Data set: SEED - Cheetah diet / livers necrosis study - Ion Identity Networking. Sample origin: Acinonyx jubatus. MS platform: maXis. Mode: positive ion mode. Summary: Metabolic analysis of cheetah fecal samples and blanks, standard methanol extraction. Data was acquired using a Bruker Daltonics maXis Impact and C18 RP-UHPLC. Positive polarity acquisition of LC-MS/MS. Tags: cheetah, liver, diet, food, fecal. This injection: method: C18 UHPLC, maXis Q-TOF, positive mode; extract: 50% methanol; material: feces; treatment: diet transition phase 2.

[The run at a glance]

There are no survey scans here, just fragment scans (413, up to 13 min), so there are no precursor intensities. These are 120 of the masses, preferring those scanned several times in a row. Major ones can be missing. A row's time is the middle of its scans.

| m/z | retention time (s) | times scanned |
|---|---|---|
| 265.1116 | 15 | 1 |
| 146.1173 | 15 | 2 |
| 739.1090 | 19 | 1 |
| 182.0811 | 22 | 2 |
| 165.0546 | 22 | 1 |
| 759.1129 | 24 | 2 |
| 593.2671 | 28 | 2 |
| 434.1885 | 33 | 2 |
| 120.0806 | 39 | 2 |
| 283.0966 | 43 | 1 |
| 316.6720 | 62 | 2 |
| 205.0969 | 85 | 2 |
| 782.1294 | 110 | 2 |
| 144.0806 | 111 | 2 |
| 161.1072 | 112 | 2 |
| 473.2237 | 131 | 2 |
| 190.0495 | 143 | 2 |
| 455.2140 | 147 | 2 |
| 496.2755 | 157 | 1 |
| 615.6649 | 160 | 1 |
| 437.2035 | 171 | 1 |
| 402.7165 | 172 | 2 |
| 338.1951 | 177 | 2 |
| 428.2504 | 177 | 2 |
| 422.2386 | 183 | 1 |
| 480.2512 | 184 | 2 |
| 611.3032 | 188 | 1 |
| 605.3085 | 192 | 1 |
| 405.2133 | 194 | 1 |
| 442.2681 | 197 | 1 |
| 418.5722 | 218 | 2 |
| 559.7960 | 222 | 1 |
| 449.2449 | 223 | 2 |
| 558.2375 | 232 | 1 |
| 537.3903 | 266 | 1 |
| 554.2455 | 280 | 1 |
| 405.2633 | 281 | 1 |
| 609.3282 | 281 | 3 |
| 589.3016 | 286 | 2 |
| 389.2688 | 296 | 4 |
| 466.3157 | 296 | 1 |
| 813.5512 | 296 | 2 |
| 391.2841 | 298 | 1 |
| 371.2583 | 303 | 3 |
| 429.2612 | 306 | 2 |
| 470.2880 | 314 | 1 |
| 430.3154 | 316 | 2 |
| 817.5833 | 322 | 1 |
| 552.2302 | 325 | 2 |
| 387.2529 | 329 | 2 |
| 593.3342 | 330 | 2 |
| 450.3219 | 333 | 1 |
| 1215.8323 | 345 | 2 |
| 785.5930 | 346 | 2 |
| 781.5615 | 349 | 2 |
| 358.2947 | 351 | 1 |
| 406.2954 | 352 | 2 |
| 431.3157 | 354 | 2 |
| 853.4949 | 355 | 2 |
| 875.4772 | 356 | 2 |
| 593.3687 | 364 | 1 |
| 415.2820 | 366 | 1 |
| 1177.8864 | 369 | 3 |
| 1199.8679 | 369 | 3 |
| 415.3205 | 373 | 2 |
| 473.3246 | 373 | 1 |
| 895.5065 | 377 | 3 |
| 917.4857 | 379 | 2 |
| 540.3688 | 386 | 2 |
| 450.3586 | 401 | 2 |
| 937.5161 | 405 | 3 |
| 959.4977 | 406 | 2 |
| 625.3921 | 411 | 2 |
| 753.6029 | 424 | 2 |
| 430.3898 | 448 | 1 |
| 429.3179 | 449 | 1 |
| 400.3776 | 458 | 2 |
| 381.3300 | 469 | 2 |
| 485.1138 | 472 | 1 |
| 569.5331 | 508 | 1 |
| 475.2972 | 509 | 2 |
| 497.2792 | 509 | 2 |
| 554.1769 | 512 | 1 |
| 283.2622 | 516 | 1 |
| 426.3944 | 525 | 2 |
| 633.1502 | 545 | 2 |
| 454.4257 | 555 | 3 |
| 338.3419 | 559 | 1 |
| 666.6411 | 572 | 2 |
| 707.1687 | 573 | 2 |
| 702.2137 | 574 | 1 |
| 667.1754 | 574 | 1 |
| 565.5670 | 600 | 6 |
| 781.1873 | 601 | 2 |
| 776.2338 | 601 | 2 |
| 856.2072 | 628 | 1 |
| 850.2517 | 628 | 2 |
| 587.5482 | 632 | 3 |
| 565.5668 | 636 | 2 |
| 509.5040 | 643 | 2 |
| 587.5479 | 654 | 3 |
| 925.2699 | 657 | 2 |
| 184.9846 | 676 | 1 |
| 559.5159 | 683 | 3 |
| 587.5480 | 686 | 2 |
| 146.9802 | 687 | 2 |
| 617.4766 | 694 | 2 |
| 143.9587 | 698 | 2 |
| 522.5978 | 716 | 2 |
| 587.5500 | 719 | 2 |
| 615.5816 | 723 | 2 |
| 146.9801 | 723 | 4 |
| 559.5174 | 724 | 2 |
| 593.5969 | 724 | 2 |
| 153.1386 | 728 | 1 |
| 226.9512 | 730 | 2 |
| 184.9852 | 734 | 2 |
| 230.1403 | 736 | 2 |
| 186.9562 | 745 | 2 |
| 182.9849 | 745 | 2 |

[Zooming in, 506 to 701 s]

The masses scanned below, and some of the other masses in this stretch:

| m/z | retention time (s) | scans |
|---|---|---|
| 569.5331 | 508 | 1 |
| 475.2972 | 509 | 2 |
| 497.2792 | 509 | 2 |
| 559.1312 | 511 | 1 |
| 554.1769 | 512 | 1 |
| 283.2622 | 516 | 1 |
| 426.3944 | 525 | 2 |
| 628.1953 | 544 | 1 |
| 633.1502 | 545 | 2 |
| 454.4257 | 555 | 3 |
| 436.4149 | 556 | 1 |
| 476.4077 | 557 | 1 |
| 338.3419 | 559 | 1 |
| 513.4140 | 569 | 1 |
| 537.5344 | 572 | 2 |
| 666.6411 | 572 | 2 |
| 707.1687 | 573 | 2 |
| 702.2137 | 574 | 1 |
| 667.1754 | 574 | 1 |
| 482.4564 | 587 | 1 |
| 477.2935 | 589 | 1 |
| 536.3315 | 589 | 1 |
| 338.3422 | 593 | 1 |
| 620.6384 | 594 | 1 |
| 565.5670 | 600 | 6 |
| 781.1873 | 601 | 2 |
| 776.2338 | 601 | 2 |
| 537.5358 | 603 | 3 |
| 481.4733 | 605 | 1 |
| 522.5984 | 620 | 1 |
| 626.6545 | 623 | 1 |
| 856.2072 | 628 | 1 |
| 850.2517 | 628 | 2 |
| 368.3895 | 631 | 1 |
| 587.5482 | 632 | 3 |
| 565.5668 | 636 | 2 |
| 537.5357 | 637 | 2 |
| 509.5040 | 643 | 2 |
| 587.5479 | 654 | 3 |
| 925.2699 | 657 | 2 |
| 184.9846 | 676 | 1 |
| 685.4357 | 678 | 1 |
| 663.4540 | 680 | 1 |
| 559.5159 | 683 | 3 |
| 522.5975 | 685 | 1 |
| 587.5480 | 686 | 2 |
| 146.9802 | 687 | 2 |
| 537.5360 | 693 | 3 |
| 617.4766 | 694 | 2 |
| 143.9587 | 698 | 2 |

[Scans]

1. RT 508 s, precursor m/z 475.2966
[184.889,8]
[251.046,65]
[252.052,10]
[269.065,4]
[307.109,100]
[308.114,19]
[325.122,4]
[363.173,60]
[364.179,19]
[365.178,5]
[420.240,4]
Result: Likely formula C28H43O4P ([M+H]+, ion C28H44O4P+).
Annotated peaks:
251.046: C12H12O4P+
307.109: C16H20O4P+
363.173: C20H28O4P+

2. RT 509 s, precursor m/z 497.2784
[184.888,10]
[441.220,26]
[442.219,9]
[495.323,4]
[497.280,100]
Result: Comes out with scan 1, and together they fit one molecule, C28H43O4P, as [M+H]+ there and [M+Na]+ here. The ion is then C28H43NaO4P+.

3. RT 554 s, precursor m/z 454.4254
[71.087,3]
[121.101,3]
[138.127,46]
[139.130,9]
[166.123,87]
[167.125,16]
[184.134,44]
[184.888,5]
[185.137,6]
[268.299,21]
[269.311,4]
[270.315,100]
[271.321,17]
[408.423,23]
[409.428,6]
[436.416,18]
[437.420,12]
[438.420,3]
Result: [M+H]+ of C28H55NO3; a weak lead is 10-(octadecylamino)-10-oxodecanoic acid, CCCCCCCCCCCCCCCCCCNC(=O)CCCCCCCCC(=O)O or something close to it.
Annotated peaks:
138.127: C9H16N+
166.123: C10H16NO+
184.134: C10H18NO2+
268.299: C18H38N+
270.315: C18H40N+
436.416: C28H54NO2+ (loss of H2O)

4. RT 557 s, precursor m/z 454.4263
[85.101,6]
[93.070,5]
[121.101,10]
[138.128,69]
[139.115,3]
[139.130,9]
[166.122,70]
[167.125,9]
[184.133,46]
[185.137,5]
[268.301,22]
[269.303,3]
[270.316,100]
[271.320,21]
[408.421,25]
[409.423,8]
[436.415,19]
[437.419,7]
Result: [M+H]+ of C28H55NO3; a weak lead is 10-(octadecylamino)-10-oxodecanoic acid, CCCCCCCCCCCCCCCCCCNC(=O)CCCCCCCCC(=O)O or something close to it.
Annotated peaks:
85.101: C6H13+
93.070: C7H9+
121.101: C9H13+
138.128: C9H16N+
166.122: C10H16NO+
184.133: C10H18NO2+
268.301: C18H38N+
270.316: C18H40N+
436.415: C28H54NO2+ (loss of H2O)

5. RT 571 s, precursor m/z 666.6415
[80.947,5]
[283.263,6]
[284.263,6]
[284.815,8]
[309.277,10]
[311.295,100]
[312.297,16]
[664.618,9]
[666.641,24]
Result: Tentative composition C42H84NO4+.
Annotated peaks:
283.263: C18H35O2+
309.277: C20H37O2+
311.295: C20H39O2+
666.641: C42H84NO4+ (precursor)

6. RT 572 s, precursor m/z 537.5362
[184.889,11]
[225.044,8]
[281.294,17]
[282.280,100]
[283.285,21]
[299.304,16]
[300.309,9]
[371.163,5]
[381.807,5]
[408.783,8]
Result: [M+H]+ of C34H68N2O2; a weak lead is N-[2-(hexadecanoylamino)ethyl]hexadecanamide, CCCCCCCCCCCCCCCC(=O)NCCNC(=O)CCCCCCCCCCCCCCC or something close to it.
Annotated peaks:
282.280: C18H36NO+
299.304: C18H39N2O+

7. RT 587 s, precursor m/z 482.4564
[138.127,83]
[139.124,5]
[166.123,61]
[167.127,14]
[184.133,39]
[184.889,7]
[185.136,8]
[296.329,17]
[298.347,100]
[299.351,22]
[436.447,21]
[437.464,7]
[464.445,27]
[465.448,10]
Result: Likely formula C30H59NO3 ([M+H]+, ion C30H60NO3+).
Annotated peaks:
138.127: C9H16N+
166.123: C10H16NO+
184.133: C10H18NO2+
298.347: C20H44N+
464.445: C30H58NO2+ (loss of H2O)
Possible structures for C30H59NO3 [M+H]+ (probability):
CCCCCCCCCCCCCCCCCCCCNC(=O)CCCCCCCCC(=O)O (in silico) (18%)
other (82%)

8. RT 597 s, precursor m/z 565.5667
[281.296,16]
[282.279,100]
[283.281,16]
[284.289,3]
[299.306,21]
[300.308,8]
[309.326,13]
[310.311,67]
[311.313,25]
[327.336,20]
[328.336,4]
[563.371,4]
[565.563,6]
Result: Likely N-[2-(hexadecanoylamino)ethyl]octadecanamide, CCCCCCCCCCCCCCCCCC(=O)NCCNC(=O)CCCCCCCCCCCCCCC or a close isomer (C36H72N2O2, [M+H]+).
Annotated peaks:
282.279: C18H36NO+
299.306: C18H39N2O+
309.326: C20H41N2+
310.311: C20H40NO+
327.336: C20H43N2O+
565.563: C36H73N2O2+ (precursor)

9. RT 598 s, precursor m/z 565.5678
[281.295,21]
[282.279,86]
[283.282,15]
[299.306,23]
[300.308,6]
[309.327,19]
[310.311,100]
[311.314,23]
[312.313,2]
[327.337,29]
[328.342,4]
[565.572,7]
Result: Likely N-[2-(hexadecanoylamino)ethyl]octadecanamide, CCCCCCCCCCCCCCCCCC(=O)NCCNC(=O)CCCCCCCCCCCCCCC or a close isomer (C36H72N2O2, [M+H]+).
Annotated peaks:
281.295: C18H37N2+
282.279: C18H36NO+
299.306: C18H39N2O+
309.327: C20H41N2+
310.311: C20H40NO+
327.337: C20H43N2O+
565.572: C36H73N2O2+ (precursor)

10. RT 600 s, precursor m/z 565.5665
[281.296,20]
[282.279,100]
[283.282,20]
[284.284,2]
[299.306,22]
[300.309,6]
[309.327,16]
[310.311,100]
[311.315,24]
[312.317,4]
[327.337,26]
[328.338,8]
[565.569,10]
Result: Likely N-[2-(hexadecanoylamino)ethyl]octadecanamide, CCCCCCCCCCCCCCCCCC(=O)NCCNC(=O)CCCCCCCCCCCCCCC or a close isomer (C36H72N2O2, [M+H]+).
Annotated peaks:
282.279: C18H36NO+
299.306: C18H39N2O+
309.327: C20H41N2+
310.311: C20H40NO+
327.337: C20H43N2O+
565.569: C36H73N2O2+ (precursor)

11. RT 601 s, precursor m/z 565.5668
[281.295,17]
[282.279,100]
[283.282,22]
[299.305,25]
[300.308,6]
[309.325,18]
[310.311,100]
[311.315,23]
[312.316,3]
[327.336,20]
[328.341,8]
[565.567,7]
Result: Likely N-[2-(hexadecanoylamino)ethyl]octadecanamide, CCCCCCCCCCCCCCCCCC(=O)NCCNC(=O)CCCCCCCCCCCCCCC or a close isomer (C36H72N2O2, [M+H]+). Likely class: Fatty Acyls.
Annotated peaks:
281.295: C18H37N2+
282.279: C18H36NO+
299.305: C18H39N2O+
309.325: C20H41N2+
310.311: C20H40NO+
327.336: C20H43N2O+
565.567: C36H73N2O2+ (precursor)

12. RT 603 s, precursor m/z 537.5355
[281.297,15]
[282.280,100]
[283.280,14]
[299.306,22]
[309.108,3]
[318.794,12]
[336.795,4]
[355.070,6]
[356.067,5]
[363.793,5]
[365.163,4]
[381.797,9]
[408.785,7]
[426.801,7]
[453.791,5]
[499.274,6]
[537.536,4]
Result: [M+H]+ of C34H68N2O2; a weak lead is N-[2-(hexadecanoylamino)ethyl]hexadecanamide, CCCCCCCCCCCCCCCC(=O)NCCNC(=O)CCCCCCCCCCCCCCC or something close to it.
Annotated peaks:
282.280: C18H36NO+
299.306: C18H39N2O+
537.536: C34H69N2O2+ (precursor)

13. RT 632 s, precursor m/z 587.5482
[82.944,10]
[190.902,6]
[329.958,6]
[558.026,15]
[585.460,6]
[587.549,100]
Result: Composition C36H72N2NaO2+; not identified further. Another ion of the same compound would help confirm this.

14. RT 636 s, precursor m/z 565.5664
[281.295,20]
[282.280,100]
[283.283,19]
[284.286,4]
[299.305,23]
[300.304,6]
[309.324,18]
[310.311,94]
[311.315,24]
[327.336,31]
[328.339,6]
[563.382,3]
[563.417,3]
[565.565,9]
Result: Likely N-[2-(hexadecanoylamino)ethyl]octadecanamide, CCCCCCCCCCCCCCCCCC(=O)NCCNC(=O)CCCCCCCCCCCCCCC or a close isomer (C36H72N2O2, [M+H]+). Likely class: Fatty Acyls.
Annotated peaks:
281.295: C18H37N2+
282.280: C18H36NO+
299.305: C18H39N2O+
310.311: C20H40NO+
327.336: C20H43N2O+
565.565: C36H73N2O2+ (precursor)

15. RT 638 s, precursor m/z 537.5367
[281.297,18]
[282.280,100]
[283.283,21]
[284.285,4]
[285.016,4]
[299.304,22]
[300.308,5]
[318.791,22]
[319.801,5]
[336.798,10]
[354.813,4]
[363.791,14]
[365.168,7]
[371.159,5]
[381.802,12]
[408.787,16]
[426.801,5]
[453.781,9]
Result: [M+H]+ of C34H68N2O2; a weak lead is N-[2-(hexadecanoylamino)ethyl]hexadecanamide, CCCCCCCCCCCCCCCC(=O)NCCNC(=O)CCCCCCCCCCCCCCC or something close to it.
Annotated peaks:
282.280: C18H36NO+
299.304: C18H39N2O+

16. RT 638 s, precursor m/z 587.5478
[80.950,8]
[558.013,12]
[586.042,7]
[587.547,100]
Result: Appears at about the same time as scan 14, and the two masses fit one molecule, C36H72N2O2, as [M+H]+ there and [M+Na]+ here. So this ion is probably C36H72N2NaO2+.

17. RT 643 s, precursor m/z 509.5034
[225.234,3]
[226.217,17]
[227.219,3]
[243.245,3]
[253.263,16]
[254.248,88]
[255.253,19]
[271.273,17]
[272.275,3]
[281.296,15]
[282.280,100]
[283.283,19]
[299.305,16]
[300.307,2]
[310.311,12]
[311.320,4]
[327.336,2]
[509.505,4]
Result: [M+H]+ of C32H64N2O2; a weak lead is N-[2-(tetradecanoylamino)ethyl]hexadecanamide, CCCCCCCCCCCCCCCC(=O)NCCNC(=O)CCCCCCCCCCCCC or something close to it. Likely class: Fatty Acyls.
Annotated peaks:
253.263: C16H33N2+
254.248: C16H32NO+
271.273: C16H35N2O+
281.296: C18H37N2+
282.280: C18H36NO+
299.305: C18H39N2O+
310.311: C20H40NO+
509.505: C32H65N2O2+ (precursor)

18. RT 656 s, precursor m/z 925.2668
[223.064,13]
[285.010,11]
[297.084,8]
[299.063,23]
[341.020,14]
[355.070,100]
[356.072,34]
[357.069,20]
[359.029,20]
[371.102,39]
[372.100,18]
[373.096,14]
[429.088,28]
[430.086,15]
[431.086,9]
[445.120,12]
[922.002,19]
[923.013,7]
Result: Likely siloxane background ion.

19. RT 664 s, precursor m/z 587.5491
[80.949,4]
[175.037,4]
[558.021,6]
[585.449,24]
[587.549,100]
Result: Likely inorganic or metal-containing ion. This scan alone may not settle the call.

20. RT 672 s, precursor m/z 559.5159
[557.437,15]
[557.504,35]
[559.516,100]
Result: Likely inorganic or metal-containing ion. This scan alone may not settle the call.

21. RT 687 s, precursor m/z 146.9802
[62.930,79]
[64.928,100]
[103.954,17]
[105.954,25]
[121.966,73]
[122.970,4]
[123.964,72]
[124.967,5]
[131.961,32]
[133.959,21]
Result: Likely inorganic or metal-containing ion.

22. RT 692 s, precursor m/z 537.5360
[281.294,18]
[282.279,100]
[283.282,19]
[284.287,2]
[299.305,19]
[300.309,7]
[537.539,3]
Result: [M+H]+ of C34H68N2O2; a weak lead is N-[2-(hexadecanoylamino)ethyl]hexadecanamide, CCCCCCCCCCCCCCCC(=O)NCCNC(=O)CCCCCCCCCCCCCCC or something close to it. Likely class: Fatty Acyls.
Annotated peaks:
281.294: C18H37N2+
282.279: C18H36NO+
299.305: C18H39N2O+
537.539: C34H69N2O2+ (precursor)

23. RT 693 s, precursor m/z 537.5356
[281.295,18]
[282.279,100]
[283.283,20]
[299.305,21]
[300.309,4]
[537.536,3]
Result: [M+H]+ of C34H68N2O2; a weak lead is N-[2-(hexadecanoylamino)ethyl]hexadecanamide, CCCCCCCCCCCCCCCC(=O)NCCNC(=O)CCCCCCCCCCCCCCC or something close to it.
Annotated peaks:
281.295: C18H37N2+
282.279: C18H36NO+
299.305: C18H39N2O+
537.536: C34H69N2O2+ (precursor)

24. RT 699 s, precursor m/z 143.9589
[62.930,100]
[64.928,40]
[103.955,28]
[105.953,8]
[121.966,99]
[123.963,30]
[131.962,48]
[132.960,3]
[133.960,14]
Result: Likely inorganic or metal-containing ion.

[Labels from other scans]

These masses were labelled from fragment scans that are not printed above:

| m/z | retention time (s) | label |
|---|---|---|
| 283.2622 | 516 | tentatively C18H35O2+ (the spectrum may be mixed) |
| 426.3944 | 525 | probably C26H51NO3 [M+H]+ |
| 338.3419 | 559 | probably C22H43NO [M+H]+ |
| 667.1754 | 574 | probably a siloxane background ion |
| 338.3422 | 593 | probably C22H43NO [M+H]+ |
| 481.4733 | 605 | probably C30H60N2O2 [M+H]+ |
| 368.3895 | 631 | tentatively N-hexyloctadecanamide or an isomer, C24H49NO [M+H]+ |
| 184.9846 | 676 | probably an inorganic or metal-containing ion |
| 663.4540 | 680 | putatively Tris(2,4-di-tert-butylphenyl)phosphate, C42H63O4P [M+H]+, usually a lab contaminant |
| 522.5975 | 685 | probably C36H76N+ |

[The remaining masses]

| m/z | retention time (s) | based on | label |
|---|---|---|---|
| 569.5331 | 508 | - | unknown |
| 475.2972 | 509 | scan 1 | probably C28H43O4P [M+H]+ |
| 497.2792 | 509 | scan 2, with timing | probably [M+Na]+ of the molecule that gives 475.2972 (C28H43O4P) |
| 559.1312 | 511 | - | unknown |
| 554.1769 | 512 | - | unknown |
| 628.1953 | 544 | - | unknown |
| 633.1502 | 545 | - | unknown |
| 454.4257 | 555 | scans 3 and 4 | tentatively 10-(octadecylamino)-10-oxodecanoic acid or an isomer, C28H55NO3 [M+H]+, usually a lab contaminant |
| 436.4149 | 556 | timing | probably [M+H-H2O]+ of the molecule that gives 454.4257 (tentatively 10-(octadecylamino)-10-oxodecanoic acid or an isomer), usually a lab contaminant |
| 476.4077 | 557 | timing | probably [M+Na]+ of the molecule that gives 454.4257 (tentatively 10-(octadecylamino)-10-oxodecanoic acid or an isomer), usually a lab contaminant |
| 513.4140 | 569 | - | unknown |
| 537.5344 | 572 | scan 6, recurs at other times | tentatively N-[2-(hexadecanoylamino)ethyl]hexadecanamide or an isomer, C34H68N2O2 [M+H]+, usually a lab contaminant (perhaps background, or a peak's tail) |
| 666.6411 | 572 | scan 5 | tentatively C42H84NO4+ |
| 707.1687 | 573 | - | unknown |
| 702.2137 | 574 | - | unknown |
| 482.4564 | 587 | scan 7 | probably C30H59NO3 [M+H]+ |
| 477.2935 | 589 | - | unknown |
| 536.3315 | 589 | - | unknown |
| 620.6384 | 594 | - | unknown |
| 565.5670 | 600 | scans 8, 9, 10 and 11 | likely N-[2-(hexadecanoylamino)ethyl]octadecanamide or an isomer, C36H72N2O2 [M+H]+, usually a lab contaminant |
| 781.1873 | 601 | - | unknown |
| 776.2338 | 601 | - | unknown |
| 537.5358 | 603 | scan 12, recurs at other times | tentatively N-[2-(hexadecanoylamino)ethyl]hexadecanamide or an isomer, C34H68N2O2 [M+H]+, usually a lab contaminant (perhaps background, or a peak's tail) |
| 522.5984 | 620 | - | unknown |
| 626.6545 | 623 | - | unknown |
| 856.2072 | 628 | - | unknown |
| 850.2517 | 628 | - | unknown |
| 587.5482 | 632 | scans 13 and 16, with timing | probably [M+Na]+ of the molecule that gives 565.5668 (likely N-[2-(hexadecanoylamino)ethyl]octadecanamide or an isomer), usually a lab contaminant |
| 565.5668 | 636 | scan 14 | likely N-[2-(hexadecanoylamino)ethyl]octadecanamide or an isomer, C36H72N2O2 [M+H]+, usually a lab contaminant |
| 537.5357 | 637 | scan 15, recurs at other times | tentatively N-[2-(hexadecanoylamino)ethyl]hexadecanamide or an isomer, C34H68N2O2 [M+H]+, usually a lab contaminant (perhaps background, or a peak's tail) |
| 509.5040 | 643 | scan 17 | tentatively N-[2-(tetradecanoylamino)ethyl]hexadecanamide or an isomer, C32H64N2O2 [M+H]+, usually a lab contaminant |
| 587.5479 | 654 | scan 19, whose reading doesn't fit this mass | unknown |
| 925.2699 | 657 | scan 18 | probably a siloxane background ion |
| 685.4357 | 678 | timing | probably [M+Na]+ of the molecule that gives 663.4540 (putatively Tris(2,4-di-tert-butylphenyl)phosphate), usually a lab contaminant |
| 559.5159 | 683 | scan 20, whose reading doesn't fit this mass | unknown |
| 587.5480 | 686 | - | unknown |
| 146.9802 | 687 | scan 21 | probably an inorganic or metal-containing ion |
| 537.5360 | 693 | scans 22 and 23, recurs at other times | tentatively N-[2-(hexadecanoylamino)ethyl]hexadecanamide or an isomer, C34H68N2O2 [M+H]+, usually a lab contaminant (perhaps background, or a peak's tail) |
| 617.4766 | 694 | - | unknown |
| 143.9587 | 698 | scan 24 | probably an inorganic or metal-containing ion |

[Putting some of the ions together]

- At 509 s, 2 masses probably come from one molecule, C28H43O4P: 475.2972 [M+H]+ and 497.2792 [M+Na]+.
- At 555 s, 3 masses probably come from one molecule, tentatively 10-(octadecylamino)-10-oxodecanoic acid or an isomer (C28H55NO3), usually a lab contaminant: 454.4257 [M+H]+, 476.4077 [M+Na]+ and 436.4149 [M+H-H2O]+.
- At 636 s, 2 masses probably come from one molecule, likely N-[2-(hexadecanoylamino)ethyl]octadecanamide or an isomer (C36H72N2O2), usually a lab contaminant: 565.5668 [M+H]+ and 587.5482 [M+Na]+.
- At 680 s, 2 masses probably come from one molecule, putatively Tris(2,4-di-tert-butylphenyl)phosphate (C42H63O4P), usually a lab contaminant: 663.4540 [M+H]+ and 685.4357 [M+Na]+.